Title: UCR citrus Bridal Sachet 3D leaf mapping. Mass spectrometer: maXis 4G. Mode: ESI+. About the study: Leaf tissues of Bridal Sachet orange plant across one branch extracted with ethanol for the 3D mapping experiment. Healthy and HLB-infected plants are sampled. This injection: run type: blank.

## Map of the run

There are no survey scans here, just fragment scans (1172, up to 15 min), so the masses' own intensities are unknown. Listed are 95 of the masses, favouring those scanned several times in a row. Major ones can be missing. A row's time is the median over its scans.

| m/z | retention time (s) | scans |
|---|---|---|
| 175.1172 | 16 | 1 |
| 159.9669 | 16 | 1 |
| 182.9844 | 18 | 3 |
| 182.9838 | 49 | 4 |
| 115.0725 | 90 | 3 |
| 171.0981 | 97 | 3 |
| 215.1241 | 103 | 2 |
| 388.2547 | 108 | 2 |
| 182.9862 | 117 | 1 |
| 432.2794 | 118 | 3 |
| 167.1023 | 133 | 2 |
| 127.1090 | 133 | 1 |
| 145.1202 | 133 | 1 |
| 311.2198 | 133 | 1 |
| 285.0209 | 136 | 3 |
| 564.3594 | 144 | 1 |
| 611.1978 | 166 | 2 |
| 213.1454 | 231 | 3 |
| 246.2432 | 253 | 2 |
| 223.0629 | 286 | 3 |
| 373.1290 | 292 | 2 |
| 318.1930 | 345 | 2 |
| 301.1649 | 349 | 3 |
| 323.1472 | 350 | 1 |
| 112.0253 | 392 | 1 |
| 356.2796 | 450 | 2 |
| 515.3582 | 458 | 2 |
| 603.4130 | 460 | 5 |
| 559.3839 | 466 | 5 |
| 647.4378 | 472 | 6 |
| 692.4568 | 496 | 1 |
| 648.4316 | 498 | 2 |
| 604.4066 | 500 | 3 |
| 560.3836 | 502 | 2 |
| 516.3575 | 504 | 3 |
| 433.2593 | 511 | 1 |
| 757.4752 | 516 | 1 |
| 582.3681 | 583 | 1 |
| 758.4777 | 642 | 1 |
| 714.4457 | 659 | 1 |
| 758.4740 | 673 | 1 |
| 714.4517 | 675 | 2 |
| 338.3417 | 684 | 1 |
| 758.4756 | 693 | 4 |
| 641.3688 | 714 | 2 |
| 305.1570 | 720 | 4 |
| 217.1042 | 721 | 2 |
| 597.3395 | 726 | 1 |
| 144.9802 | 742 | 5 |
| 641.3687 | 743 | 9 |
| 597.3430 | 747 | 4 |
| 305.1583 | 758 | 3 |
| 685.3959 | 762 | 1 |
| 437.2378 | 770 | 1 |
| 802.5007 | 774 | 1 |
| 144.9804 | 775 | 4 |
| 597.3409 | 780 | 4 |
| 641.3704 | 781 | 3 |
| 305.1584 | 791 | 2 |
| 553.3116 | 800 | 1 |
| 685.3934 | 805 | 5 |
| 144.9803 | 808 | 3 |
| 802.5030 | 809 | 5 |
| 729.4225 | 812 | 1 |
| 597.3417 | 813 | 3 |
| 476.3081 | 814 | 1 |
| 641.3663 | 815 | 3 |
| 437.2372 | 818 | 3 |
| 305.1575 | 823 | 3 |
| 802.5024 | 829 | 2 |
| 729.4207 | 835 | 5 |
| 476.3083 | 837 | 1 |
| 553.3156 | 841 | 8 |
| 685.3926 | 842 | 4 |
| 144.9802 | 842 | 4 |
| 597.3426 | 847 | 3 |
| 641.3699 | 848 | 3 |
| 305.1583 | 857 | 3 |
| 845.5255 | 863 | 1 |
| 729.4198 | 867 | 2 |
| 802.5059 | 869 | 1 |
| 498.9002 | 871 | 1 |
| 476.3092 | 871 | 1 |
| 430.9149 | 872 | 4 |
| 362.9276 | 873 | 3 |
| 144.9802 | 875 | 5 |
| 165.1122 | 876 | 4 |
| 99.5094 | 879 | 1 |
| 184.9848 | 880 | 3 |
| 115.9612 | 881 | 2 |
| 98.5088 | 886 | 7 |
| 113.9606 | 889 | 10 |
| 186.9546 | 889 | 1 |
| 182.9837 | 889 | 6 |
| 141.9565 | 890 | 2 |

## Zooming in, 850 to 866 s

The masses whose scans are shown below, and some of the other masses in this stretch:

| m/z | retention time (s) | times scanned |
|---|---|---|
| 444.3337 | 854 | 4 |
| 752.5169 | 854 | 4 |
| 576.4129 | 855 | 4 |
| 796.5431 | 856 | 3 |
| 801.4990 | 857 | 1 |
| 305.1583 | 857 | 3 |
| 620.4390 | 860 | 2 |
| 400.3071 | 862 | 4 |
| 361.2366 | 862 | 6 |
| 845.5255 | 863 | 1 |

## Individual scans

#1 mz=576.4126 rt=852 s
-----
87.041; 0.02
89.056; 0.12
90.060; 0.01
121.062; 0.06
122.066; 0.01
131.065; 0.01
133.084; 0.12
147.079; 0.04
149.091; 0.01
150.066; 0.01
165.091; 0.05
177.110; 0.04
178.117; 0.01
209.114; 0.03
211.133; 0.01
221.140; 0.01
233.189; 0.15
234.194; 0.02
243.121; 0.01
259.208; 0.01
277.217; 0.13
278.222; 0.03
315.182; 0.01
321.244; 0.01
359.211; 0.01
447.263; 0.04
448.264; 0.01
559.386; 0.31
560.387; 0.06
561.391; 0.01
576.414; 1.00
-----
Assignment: Likely Anapoe-X-114, CC(C)(C)CC(C)(C)c1ccc(OCCOCCOCCOCCOCCOCCOCCOCCO)cc1 (C30H54O9, [M+NH4]+). (p = 0.74).
Possible structures for C30H54O9 [M+NH4]+ (probability): 74% Anapoe-X-114, CC(C)(C)CC(C)(C)c1ccc(OCCOCCOCCOCCOCCOCCOCCOCCO)cc1; 4% CCCCCCCCc1ccc(OCCOCCOCCOCCOCCOCCOCCOCCO)cc1; 22% not listed
Peaks: 559.386 C30H55O9+ (NH3 lost); 576.414 C30H58NO9+ (precursor)

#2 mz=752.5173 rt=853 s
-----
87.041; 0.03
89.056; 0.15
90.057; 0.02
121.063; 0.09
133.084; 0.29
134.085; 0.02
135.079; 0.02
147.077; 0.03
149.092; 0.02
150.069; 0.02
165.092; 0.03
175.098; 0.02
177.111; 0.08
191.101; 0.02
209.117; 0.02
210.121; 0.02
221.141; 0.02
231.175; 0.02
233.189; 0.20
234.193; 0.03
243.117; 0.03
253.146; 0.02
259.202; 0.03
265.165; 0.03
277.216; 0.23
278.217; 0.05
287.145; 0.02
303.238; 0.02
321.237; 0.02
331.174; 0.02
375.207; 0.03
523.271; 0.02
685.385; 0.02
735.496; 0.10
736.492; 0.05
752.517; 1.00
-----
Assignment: Ion formula C38H74NO13+; adduct and structure open. (p = 0.99).
Peaks: 135.079 C9H11O+; 209.117 C12H17O3+; 231.175 C16H23O+; 243.117 C19H15+; 259.202 C18H27O+; 265.165 C12H25O6+; 287.145 C14H23O6+; 331.174 C16H27O7+; 375.207 C29H27+; 523.271 C24H43O12+; 752.517 C38H74NO13+ (precursor)

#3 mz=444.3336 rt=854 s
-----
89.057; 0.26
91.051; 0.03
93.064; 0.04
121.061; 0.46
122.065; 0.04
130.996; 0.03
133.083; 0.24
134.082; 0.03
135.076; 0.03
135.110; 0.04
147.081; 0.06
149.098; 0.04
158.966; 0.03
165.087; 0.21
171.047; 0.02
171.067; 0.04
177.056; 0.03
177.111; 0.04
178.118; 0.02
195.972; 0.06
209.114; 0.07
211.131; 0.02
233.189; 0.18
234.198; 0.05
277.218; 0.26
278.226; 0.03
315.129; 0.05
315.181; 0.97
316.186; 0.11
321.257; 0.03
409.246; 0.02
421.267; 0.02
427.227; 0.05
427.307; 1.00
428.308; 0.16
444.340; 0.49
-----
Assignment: Likely CC(C)(C)CC(C)(C)c1ccc(OCCOCCOCCOCCOCCO)cc1 (C24H42O6, [M+NH4]+). A better scan would help confirm this. (p = 0.72).
Possible structures for C24H42O6 [M+NH4]+ (probability): 72% CC(C)(C)CC(C)(C)c1ccc(OCCOCCOCCOCCOCCO)cc1; 28% not listed
Peaks: 315.181 C16H27O6+ (*c1ccc(OCCOCCOCCOCCOCCO)cc1); 427.307 C24H43O6+ (NH3 lost)

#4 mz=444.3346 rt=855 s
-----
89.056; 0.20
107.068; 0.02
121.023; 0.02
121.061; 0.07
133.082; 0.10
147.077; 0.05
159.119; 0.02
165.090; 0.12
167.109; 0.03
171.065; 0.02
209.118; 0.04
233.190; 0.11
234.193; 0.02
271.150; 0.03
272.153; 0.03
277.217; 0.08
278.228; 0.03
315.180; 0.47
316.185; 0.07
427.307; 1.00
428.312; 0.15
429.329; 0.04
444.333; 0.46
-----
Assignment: Likely CC(C)(C)CC(C)(C)c1ccc(OCCOCCOCCOCCOCCO)cc1 (C24H42O6, [M+NH4]+). (p = 0.73). Class: Benzene and substituted derivatives.
Possible structures for C24H42O6 [M+NH4]+ (probability): 73% CC(C)(C)CC(C)(C)c1ccc(OCCOCCOCCOCCOCCO)cc1; 5% CCCCCC(C)(C)c1ccc(OCCOCCOCCOCCOCCO)cc1; 22% not listed
Peaks: 209.118 C12H17O3+; 315.180 C16H27O6+ (*c1ccc(OCCOCCOCCOCCOCCO)cc1); 427.307 C24H43O6+ (NH3 lost); 444.333 C24H46NO6+ (precursor)

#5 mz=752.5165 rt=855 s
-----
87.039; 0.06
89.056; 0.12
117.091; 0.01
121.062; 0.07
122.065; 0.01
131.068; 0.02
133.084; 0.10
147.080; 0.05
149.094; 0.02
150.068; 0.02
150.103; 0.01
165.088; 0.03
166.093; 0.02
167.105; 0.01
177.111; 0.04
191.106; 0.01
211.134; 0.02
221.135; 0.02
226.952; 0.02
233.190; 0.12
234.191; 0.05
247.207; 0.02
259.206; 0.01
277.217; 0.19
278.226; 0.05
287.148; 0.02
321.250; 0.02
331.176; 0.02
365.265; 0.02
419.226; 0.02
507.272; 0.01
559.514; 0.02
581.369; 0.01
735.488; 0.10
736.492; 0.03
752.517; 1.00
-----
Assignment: [M+NH4]+ of C38H70O13; a weak lead is CC(C)(C)CC(C)(C)c1ccc(OCCOCCOCCOCCOCCOCCOCCOCCOCCOCCOCCOCCO)cc1 or something close to it. (p = 0.52).
Possible structures for C38H70O13 [M+NH4]+ (probability): 46% CC(C)(C)CC(C)(C)c1ccc(OCCOCCOCCOCCOCCOCCOCCOCCOCCOCCOCCOCCO)cc1; 12% CCCCCCCCc1ccc(OCCOCCOCCOCCOCCOCCOCCOCCOCCOCCOCCOCCO)cc1; 42% not listed
Peaks: 117.091 C6H13O2+; 167.105 C10H15O2+; 191.106 C12H15O2+; 259.206 C18H27O+; 287.148 C14H23O6+; 365.265 C22H37O4+; 419.226 C20H35O9+; 735.488 C38H71O13+ (NH3 lost); 752.517 C38H74NO13+ (precursor)

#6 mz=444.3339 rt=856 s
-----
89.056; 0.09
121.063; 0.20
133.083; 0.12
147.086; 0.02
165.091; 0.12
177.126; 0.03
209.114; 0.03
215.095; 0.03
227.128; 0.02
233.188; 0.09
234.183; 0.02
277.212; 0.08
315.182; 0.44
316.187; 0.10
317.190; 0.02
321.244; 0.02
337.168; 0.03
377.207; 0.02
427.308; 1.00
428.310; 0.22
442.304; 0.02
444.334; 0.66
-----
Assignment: Ion formula C24H46NO6+; adduct and structure open.

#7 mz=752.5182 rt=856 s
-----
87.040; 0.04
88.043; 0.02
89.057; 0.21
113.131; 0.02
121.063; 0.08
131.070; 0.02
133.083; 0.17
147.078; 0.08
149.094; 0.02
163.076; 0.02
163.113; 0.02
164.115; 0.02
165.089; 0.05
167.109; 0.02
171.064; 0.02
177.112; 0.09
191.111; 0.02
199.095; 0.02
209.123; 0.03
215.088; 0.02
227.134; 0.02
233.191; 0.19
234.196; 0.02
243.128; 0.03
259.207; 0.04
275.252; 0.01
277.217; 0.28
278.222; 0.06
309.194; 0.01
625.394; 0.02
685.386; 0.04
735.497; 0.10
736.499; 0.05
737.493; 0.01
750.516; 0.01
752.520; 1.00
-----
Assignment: Ion formula C38H74NO13+; adduct and structure open. A better scan would help confirm this.

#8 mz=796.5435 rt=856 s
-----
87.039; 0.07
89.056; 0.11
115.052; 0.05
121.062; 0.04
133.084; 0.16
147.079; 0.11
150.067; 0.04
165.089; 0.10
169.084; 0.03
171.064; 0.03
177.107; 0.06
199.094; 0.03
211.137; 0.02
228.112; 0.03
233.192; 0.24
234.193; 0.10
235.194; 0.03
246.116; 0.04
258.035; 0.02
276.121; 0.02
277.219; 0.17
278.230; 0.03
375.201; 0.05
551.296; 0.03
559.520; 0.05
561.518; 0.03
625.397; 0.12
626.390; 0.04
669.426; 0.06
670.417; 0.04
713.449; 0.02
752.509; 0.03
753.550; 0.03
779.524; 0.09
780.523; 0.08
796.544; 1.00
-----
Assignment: Ion formula C40H78NO14+; adduct and structure open. A better scan would help confirm this.

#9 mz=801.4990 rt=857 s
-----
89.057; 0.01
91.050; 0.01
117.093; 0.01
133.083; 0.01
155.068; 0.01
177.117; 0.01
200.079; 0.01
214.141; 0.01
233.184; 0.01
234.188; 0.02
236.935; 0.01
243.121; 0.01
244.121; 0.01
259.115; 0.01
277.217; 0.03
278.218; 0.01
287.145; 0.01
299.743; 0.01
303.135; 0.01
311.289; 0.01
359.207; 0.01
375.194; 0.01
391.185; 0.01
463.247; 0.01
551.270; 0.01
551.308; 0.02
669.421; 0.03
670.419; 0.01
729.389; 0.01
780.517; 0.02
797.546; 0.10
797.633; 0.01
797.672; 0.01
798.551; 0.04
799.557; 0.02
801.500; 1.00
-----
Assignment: Ion formula probably C40H74NaO14+. Another ion of the same compound would help confirm this.

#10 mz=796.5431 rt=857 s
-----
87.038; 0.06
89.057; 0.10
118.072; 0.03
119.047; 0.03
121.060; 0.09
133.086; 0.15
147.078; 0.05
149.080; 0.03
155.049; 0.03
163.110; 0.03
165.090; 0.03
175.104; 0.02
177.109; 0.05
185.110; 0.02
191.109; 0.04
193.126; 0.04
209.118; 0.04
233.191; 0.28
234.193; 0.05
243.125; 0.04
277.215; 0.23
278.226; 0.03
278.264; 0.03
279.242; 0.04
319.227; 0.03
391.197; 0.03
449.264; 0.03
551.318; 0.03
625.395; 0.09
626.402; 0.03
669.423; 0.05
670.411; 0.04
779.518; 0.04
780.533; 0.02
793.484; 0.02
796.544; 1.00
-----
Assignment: [M+NH4]+ of C40H74O14; a weak lead is Triton X-100.13, CC(C)(C)CC(C)(C)c1ccc(OCCOCCOCCOCCOCCOCCOCCOCCOCCOCCOCCOCCOCCO)cc1 or something close to it. A better scan would help confirm this. (p = 0.51).
Possible structures for C40H74O14 [M+NH4]+ (probability): 30% Triton X-100.13, CC(C)(C)CC(C)(C)c1ccc(OCCOCCOCCOCCOCCOCCOCCOCCOCCOCCOCCOCCOCCO)cc1; 12% CCCCCCCCc1ccc(OCCOCCOCCOCCOCCOCCOCCOCCOCCOCCOCCOCCOCCO)cc1; 58% not listed
Peaks: 149.080 C6H13O4+; 155.049 C11H7O+; 163.110 C11H15O+; 209.118 C12H17O3+; 319.227 C20H31O3+; 391.197 C18H31O9+; 779.518 C40H75O14+ (NH3 lost); 796.544 C40H78NO14+ (precursor)

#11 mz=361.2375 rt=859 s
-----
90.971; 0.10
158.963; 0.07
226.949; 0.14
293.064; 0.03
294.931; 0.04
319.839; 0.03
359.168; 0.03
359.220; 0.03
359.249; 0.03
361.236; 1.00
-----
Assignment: Ion formula probably C20H34NaO4+. A better scan would help confirm this.

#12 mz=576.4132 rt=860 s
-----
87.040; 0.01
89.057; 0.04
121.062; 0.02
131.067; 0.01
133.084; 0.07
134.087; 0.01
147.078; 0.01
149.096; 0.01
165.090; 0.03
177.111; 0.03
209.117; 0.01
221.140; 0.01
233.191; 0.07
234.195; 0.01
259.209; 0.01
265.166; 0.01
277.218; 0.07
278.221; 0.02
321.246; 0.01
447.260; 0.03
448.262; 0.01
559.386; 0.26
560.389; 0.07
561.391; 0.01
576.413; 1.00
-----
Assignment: Likely Anapoe-X-114, CC(C)(C)CC(C)(C)c1ccc(OCCOCCOCCOCCOCCOCCOCCOCCO)cc1 (C30H54O9, [M+NH4]+). (p = 0.75).
Possible structures for C30H54O9 [M+NH4]+ (probability): 75% Anapoe-X-114, CC(C)(C)CC(C)(C)c1ccc(OCCOCCOCCOCCOCCOCCOCCOCCO)cc1; 4% CCCCCCCCc1ccc(OCCOCCOCCOCCOCCOCCOCCOCCO)cc1; 21% not listed
Peaks: 447.260 C22H39O9+ (*c1ccc(OCCOCCOCCOCCOCCOCCOCCOCCO)cc1); 559.386 C30H55O9+ (NH3 lost); 576.413 C30H58NO9+ (precursor)

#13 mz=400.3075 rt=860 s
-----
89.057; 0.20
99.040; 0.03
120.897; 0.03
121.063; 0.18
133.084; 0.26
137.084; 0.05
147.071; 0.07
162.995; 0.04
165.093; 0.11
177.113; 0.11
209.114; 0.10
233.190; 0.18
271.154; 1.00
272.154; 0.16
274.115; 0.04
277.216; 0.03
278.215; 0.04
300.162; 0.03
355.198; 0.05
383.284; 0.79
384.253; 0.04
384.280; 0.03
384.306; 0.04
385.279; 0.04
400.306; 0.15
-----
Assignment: Ion formula C22H42NO5+; adduct and structure open. A better scan would help confirm this.

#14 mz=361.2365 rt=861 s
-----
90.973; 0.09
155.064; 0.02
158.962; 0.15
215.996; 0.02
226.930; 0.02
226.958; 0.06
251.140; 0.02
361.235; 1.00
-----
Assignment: Ion formula probably C20H34NaO4+. A better scan would help confirm this.

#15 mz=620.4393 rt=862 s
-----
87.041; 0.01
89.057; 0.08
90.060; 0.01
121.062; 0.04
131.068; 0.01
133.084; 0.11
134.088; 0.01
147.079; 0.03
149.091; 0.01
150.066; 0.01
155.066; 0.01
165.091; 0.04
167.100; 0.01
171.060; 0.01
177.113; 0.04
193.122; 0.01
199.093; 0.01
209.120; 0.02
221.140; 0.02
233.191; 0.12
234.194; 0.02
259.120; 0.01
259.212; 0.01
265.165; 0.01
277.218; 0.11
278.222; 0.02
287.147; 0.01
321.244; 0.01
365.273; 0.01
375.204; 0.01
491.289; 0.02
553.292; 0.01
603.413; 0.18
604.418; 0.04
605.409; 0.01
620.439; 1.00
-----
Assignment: Tentatively Igepal CA, CC(C)(C)CC(C)(C)c1ccc(OCCOCCOCCOCCOCCOCCOCCOCCOCCO)cc1 (C32H58O10, [M+NH4]+). (p = 0.59).
Possible structures for C32H58O10 [M+NH4]+ (probability): 59% Igepal CA, CC(C)(C)CC(C)(C)c1ccc(OCCOCCOCCOCCOCCOCCOCCOCCOCCO)cc1; 13% CCCCCCCCc1ccc(OCCOCCOCCOCCOCCOCCOCCOCCOCCO)cc1; 28% not listed
Peaks: 131.068 C6H11O3+; 265.165 C12H25O6+; 603.413 C32H59O10+ (NH3 lost); 620.439 C32H62NO10+ (precursor)

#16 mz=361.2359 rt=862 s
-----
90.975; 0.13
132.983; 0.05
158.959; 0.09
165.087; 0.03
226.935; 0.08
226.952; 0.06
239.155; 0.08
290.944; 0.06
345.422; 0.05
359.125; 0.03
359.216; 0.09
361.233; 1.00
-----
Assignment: Ion formula probably C20H34NaO4+. A better scan would help confirm this.

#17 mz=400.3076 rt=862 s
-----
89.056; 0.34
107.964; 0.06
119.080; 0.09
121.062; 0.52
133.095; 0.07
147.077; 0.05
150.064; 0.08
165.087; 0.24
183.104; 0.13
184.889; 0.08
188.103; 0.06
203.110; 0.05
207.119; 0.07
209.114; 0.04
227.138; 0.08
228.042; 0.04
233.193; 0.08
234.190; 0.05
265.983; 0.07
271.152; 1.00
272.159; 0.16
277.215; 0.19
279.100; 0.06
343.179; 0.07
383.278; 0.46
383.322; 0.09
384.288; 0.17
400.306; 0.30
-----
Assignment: Tentatively Triton X-45(n=4), CC(C)(C)CC(C)(C)c1ccc(OCCOCCOCCOCCO)cc1 (C22H38O5, [M+NH4]+). (p = 0.52). Class: Benzene and substituted derivatives. A better scan would help confirm this.
Possible structures for C22H38O5 [M+NH4]+ (probability): 52% Triton X-45(n=4), CC(C)(C)CC(C)(C)c1ccc(OCCOCCOCCOCCO)cc1; 48% not listed
Peaks: 271.152 C14H23O5+; 383.278 C22H39O5+ (NH3 lost); 400.306 C22H42NO5+ (precursor)

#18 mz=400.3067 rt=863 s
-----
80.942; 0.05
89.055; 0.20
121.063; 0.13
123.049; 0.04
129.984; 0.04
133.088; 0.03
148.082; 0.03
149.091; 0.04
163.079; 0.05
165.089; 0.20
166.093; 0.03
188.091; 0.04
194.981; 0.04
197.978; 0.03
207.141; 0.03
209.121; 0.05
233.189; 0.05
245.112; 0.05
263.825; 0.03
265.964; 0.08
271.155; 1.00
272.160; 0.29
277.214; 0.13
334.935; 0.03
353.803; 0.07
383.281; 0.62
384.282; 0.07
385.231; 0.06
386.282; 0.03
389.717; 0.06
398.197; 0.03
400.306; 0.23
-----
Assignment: Ion formula probably C22H42NO5+. (p = 0.85).
Peaks: 188.091 C8H14NO4+; 271.155 C14H23O5+; 383.281 C22H39O5+ (NH3 lost); 400.306 C22H42NO5+ (precursor)

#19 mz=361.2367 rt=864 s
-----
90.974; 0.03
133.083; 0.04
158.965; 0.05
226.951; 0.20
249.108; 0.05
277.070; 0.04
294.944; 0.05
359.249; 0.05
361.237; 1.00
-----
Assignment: Ion formula probably C20H34NaO4+. A better scan would help confirm this.

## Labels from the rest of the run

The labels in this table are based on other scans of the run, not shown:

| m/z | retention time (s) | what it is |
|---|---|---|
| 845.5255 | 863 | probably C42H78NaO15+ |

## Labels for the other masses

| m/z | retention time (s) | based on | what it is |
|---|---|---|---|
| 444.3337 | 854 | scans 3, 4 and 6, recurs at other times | likely CC(C)(C)CC(C)(C)c1ccc(OCCOCCOCCOCCOCCO)cc1, C24H42O6 [M+NH4]+, usually a lab contaminant (perhaps background, or a peak's tail) |
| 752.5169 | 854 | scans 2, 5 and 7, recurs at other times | tentatively CC(C)(C)CC(C)(C)c1ccc(OCCOCCOCCOCCOCCOCCOCCOCCOCCOCCOCCOCCO)cc1 or an isomer, C38H70O13 [M+NH4]+, usually a lab contaminant (perhaps background, or a peak's tail) |
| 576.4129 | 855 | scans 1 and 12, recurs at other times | likely Anapoe-X-114, C30H54O9 [M+NH4]+, usually a lab contaminant (perhaps background, or a peak's tail) |
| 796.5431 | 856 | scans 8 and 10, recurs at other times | tentatively Triton X-100.13 or an isomer, C40H74O14 [M+NH4]+, usually a lab contaminant (perhaps background, or a peak's tail) |
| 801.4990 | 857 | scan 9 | tentatively C40H74NaO14+ |
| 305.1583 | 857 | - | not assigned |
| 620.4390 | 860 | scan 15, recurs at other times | tentatively Igepal CA, C32H58O10 [M+NH4]+, usually a lab contaminant (perhaps background, or a peak's tail) |
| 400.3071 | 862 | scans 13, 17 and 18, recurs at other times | tentatively Triton X-45(n=4), C22H38O5 [M+NH4]+, usually a lab contaminant (perhaps background, or a peak's tail) |
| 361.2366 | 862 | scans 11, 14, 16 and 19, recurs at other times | tentatively C20H34NaO4+ (perhaps background, or a peak's tail) |